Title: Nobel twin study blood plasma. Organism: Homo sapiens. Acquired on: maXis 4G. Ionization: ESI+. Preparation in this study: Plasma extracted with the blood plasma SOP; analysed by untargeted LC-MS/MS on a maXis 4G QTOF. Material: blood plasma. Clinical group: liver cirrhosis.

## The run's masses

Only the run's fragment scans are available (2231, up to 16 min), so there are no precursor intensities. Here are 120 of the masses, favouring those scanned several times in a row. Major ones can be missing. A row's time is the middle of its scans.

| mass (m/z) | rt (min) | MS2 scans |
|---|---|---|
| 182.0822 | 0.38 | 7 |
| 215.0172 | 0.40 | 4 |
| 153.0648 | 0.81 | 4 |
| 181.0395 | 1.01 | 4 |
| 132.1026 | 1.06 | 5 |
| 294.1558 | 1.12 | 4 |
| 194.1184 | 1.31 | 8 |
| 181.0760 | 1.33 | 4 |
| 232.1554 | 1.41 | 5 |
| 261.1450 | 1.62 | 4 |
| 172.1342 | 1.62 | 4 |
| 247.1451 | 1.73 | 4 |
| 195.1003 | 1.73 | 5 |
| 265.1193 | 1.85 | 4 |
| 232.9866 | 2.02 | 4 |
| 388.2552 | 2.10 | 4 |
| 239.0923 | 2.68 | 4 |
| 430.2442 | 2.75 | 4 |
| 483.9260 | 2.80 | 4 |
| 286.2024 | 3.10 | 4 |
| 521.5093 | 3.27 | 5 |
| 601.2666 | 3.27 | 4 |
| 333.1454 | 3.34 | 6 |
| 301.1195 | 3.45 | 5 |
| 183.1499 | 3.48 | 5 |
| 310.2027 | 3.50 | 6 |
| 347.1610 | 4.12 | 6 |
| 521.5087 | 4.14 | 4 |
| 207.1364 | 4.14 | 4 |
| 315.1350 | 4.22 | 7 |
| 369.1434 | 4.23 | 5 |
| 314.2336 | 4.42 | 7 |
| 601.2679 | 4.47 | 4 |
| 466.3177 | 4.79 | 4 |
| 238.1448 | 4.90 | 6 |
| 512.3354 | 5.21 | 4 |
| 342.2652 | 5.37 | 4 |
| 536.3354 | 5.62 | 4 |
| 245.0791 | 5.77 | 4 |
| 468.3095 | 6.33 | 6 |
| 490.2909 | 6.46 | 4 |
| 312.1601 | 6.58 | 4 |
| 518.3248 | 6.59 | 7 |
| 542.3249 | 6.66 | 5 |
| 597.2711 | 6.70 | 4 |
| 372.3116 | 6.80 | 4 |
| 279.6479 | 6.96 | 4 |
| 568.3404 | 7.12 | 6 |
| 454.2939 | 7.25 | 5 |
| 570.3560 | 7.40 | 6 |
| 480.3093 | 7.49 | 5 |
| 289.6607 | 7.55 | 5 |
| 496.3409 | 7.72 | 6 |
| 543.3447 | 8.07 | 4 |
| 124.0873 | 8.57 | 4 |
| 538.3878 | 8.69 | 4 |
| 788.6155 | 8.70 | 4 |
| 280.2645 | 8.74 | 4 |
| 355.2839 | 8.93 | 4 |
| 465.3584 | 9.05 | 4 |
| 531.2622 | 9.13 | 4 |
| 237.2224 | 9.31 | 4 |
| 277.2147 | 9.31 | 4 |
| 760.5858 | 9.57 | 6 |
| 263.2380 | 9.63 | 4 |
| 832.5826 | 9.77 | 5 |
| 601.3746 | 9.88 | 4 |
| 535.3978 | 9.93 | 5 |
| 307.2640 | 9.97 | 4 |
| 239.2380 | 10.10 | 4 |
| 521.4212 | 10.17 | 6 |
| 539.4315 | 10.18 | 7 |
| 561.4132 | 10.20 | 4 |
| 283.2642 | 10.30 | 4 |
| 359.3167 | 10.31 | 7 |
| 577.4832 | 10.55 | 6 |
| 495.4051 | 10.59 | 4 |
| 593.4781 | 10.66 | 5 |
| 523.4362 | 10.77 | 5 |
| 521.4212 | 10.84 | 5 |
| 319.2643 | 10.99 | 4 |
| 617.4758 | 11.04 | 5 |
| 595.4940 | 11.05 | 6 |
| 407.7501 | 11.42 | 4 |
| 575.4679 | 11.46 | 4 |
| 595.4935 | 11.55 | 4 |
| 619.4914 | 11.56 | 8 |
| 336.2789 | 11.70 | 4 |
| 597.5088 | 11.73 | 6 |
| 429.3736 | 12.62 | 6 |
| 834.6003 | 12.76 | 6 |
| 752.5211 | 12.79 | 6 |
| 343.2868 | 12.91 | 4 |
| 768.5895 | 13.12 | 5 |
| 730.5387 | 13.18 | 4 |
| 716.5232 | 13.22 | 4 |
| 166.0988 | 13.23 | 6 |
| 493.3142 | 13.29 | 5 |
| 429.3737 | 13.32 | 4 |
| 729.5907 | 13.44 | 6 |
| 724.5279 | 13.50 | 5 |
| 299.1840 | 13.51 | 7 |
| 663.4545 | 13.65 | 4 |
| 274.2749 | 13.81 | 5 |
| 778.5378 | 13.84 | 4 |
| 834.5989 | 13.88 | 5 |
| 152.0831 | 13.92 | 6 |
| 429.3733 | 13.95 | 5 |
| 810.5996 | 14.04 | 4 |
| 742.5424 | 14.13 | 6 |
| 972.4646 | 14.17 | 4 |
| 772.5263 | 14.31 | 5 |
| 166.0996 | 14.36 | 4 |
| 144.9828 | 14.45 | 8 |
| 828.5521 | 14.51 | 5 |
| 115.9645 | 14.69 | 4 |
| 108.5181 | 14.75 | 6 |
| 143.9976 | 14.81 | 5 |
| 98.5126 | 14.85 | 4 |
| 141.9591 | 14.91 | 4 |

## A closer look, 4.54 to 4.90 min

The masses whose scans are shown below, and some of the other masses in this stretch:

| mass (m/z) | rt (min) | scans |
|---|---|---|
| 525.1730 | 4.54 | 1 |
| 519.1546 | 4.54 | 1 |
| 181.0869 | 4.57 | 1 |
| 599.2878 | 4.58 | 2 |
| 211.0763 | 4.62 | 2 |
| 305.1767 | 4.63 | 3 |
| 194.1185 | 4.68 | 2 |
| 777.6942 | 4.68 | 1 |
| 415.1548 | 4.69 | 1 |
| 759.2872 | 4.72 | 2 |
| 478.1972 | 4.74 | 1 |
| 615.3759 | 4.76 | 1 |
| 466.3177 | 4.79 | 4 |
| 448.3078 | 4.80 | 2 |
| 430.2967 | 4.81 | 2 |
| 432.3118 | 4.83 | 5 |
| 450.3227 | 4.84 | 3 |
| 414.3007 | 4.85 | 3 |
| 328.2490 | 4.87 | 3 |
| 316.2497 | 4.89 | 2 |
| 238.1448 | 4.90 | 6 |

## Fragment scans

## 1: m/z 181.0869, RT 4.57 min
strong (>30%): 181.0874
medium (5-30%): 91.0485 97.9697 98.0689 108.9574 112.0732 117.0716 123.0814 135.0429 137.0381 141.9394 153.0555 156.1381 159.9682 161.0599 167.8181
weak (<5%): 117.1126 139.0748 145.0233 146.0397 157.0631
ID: Best ion formula, uncertain: C10H13O3+.

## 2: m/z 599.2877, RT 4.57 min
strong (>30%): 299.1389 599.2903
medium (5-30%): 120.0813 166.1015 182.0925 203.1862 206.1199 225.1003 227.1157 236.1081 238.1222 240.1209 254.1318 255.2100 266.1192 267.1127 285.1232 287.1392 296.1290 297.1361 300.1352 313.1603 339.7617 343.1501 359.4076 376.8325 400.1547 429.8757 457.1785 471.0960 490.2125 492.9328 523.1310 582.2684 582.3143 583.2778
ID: Best ion formula, uncertain: C34H39N4O6+.
Structure candidates for C34H38N4O6 [M+H]+, most likely first: CN1CCC23c4c5ccc(O)c4OC2C(=NN=C2CCC4(O)C6Cc7ccc(O)c8c7C4(CCN6C)C2O8)CCC3(O)C1C5 0.21; C=CC1=C(C)C(=O)NC1=Cc1[nH]c(Cc2[nH]c(C=C3NC(=O)C(C)=C3C=C)c(C)c2CCC(=O)OC)c(CCC(=O)O)c1C 0.05; C=CC1=C(C)C(=O)NC1=Cc1[nH]c(C(C)c2[nH]c(C=C3NC(=O)C(C)=C3C=C)c(C)c2CCC(=O)O)c(CCC(=O)O)c1C 0.04; C=CC1=C(C)C(=Cc2[nH]c(Cc3[nH]c(C=C4NC(=O)C(C=C)=C4C)c(C)c3CCC(=O)OC)c(CCC(=O)O)c2C)NC1=O 0.04; other 0.66
Fragment ions: 120.0813 C8H10N+; 182.0925 C8H12N3O2+; 203.1862 C9H23N4O+; 227.1157 C9H15N4O3+; 236.1081 C16H14NO+; 240.1209 C7H18N3O6+; 255.2100 C19H27+; 266.1192 C17H16NO2+; 267.1127 C16H15N2O2+; 285.1232 C16H17N2O3+; 287.1392 C16H19N2O3+; 296.1290 C18H18NO3+; 299.1389 C17H19N2O3+; 300.1352 C16H18N3O3+; 313.1603 C23H21O+; 343.1501 C27H19+; 400.1547 C25H22NO4+; 490.2125 C31H28N3O3+; 599.2903 C34H39N4O6+ (precursor)

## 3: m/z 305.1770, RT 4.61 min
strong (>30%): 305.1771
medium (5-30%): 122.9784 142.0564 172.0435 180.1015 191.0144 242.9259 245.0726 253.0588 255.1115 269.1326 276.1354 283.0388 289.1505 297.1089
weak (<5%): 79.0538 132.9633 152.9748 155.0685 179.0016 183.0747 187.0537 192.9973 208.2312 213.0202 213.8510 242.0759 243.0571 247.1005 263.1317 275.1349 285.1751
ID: Best ion formula, uncertain: C19H21N4+.

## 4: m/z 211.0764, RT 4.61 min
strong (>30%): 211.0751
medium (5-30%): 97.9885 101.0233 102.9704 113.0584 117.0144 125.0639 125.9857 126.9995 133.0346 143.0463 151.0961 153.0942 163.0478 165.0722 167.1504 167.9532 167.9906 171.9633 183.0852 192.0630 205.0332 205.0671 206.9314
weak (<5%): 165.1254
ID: The ion is C14H11O2+. This scan alone may not settle the call.

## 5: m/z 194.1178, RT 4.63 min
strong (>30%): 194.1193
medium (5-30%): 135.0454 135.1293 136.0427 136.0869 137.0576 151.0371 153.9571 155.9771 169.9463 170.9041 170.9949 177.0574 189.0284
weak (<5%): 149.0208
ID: Best ion formula, uncertain: C11H16NO2+.

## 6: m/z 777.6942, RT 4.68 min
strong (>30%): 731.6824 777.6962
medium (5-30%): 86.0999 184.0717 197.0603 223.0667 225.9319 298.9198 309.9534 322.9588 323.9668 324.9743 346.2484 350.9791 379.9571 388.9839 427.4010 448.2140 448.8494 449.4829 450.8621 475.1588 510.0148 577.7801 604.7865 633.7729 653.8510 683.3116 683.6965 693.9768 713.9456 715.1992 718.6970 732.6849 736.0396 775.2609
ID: Best ion formula, uncertain: C49H93O6+. This scan alone may not settle the call. Much of the strong signal is not assigned to this ion.

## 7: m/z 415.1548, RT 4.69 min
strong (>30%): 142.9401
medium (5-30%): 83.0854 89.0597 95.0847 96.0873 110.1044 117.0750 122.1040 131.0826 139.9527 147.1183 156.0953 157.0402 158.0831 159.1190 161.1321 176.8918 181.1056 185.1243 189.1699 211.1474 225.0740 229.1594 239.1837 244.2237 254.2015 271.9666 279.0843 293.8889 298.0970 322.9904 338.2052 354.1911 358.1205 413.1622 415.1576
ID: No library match. Formula: undetermined. Small ions: 147.1183 C11H15+, 89.0597 C4H9O2+, 83.0854 C6H11+.

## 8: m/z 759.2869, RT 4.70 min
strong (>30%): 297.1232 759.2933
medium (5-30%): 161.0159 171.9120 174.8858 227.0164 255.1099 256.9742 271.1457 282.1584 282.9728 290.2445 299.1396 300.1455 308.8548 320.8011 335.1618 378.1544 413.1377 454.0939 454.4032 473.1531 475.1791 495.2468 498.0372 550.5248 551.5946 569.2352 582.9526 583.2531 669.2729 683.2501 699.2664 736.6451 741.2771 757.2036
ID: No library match. Formula: undetermined. Mass differences fit H2O to 741.2771, C2H4O2 to 699.2664, C6H8O6 to 583.2531.

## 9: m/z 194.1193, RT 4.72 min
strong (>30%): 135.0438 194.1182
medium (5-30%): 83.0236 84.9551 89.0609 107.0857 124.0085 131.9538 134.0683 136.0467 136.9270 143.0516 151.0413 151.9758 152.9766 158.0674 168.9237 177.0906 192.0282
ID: Best ion formula, uncertain: C11H16NO2+. This scan alone may not settle the call.

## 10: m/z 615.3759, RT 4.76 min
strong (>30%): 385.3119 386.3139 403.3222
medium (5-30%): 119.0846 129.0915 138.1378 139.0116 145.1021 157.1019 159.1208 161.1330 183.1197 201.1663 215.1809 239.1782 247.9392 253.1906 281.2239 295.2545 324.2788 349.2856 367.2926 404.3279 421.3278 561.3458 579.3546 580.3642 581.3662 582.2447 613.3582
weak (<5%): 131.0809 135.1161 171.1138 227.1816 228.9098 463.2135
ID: The ion is C32H55O11+.
Fragment ions: 129.0915 C7H13O2+; 145.1021 C11H13+; 157.1019 C12H13+; 161.1330 C12H17+; 215.1809 C16H23+; 227.1816 C17H23+; 385.3119 C26H41O2+; 403.3222 C26H43O3+; 561.3458 C32H49O8+ (loss of 3 H2O); 579.3546 C32H51O9+ (loss of 2 H2O)

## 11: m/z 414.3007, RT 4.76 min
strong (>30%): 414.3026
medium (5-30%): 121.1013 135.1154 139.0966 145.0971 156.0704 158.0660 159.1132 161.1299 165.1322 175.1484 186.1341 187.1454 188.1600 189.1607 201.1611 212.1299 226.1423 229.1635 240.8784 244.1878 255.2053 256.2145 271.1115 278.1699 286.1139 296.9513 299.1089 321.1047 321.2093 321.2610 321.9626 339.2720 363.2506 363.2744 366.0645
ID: The ion is C26H40NO3+. This scan alone may not settle the call.

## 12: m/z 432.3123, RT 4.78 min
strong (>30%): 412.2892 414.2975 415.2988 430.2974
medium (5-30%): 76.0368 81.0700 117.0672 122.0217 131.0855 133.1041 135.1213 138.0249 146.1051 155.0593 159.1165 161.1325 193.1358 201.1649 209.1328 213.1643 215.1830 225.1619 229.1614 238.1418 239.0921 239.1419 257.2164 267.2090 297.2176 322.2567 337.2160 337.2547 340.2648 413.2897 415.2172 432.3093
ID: The ion is C26H42NO4+. This scan alone may not settle the call.

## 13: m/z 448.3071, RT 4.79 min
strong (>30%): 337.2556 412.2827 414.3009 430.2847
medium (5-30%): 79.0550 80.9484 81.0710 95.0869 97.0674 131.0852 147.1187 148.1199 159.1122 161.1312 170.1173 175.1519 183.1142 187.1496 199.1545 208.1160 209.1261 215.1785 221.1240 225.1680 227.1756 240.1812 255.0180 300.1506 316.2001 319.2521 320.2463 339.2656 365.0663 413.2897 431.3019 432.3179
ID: The ion is C26H42NO5+.

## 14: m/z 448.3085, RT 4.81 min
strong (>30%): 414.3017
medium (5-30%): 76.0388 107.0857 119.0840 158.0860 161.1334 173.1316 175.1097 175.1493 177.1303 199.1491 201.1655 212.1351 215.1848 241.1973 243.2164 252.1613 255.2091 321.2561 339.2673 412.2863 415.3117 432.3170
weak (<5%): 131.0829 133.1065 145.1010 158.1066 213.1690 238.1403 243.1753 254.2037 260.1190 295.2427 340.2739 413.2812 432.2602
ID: Best ion formula, uncertain: C26H42NO5+.

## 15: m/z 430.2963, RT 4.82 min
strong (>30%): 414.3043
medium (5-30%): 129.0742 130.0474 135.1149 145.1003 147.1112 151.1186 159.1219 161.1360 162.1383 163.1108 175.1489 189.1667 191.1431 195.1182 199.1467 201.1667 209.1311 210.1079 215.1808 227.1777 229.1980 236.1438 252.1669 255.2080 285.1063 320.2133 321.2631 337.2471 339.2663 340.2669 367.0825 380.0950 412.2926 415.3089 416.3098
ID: Best ion formula, uncertain: C26H40NO4+. May be an in-source fragment.

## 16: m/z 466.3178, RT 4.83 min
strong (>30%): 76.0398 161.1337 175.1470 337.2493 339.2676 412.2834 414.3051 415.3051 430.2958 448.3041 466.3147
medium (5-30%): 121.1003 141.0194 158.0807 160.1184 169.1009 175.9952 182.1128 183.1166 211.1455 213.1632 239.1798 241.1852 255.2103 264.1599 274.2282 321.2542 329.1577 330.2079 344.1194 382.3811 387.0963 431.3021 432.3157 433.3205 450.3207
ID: Likely formula C26H43NO6 ([M+H]+, ion C26H44NO6+).

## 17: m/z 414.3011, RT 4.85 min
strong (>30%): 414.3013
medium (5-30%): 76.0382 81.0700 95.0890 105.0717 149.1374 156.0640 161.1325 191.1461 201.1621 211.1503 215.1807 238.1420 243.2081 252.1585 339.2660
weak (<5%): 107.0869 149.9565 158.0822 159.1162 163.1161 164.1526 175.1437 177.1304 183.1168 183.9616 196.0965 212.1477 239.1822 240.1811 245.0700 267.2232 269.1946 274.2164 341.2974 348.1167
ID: The ion is C26H40NO3+. This scan alone may not settle the call.

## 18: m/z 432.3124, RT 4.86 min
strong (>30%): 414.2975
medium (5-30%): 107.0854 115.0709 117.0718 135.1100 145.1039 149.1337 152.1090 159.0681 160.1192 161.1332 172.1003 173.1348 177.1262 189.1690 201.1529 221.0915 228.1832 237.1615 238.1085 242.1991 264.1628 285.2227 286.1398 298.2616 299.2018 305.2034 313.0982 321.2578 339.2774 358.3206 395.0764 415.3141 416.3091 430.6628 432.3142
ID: The ion is C26H42NO4+. This scan alone may not settle the call. Much of the strong signal is not assigned to this ion.

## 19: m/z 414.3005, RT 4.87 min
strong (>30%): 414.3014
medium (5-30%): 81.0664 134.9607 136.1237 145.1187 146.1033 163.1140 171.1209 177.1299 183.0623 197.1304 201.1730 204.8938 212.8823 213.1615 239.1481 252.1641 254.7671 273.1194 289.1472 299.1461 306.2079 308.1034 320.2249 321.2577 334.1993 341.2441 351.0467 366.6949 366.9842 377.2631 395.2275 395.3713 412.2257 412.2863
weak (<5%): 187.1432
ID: The ion is C26H40NO3+. This scan alone may not settle the call. Much of the strong signal is not assigned to this ion.

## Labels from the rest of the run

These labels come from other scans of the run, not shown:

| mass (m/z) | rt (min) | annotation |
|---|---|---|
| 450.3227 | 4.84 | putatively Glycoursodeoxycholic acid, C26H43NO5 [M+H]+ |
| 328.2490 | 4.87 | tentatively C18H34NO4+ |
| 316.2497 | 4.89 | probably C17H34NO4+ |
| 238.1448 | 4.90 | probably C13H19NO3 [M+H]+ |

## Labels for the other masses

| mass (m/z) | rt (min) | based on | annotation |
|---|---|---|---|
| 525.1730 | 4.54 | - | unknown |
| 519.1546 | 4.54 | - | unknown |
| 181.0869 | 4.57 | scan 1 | tentatively C10H13O3+ |
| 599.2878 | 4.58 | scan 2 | tentatively C34H39N4O6+ |
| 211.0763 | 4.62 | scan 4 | probably C14H11O2+ |
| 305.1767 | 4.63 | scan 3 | tentatively C19H21N4+ |
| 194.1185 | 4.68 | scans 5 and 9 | tentatively C11H16NO2+ |
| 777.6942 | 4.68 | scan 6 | tentatively C49H93O6+ (the spectrum may be mixed) |
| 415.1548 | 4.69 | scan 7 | unknown |
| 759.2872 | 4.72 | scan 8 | unknown |
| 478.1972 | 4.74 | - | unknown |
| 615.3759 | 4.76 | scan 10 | C32H55O11+ |
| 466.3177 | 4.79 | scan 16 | probably C26H43NO6 [M+H]+ |
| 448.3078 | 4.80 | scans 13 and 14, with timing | probably [M+H-H2O]+ of the molecule that gives 466.3177 (C26H43NO6) |
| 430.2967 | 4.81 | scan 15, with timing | probably [M+H-2H2O]+ of the molecule that gives 466.3177 (C26H43NO6) |
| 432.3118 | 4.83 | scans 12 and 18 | probably C26H42NO4+ |
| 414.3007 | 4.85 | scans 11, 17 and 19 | probably C26H40NO3+ |

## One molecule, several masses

- At 4.79 min, 3 masses probably come from one molecule, C26H43NO6: 466.3177 [M+H]+, 448.3078 [M+H-H2O]+ and 430.2967 [M+H-2H2O]+.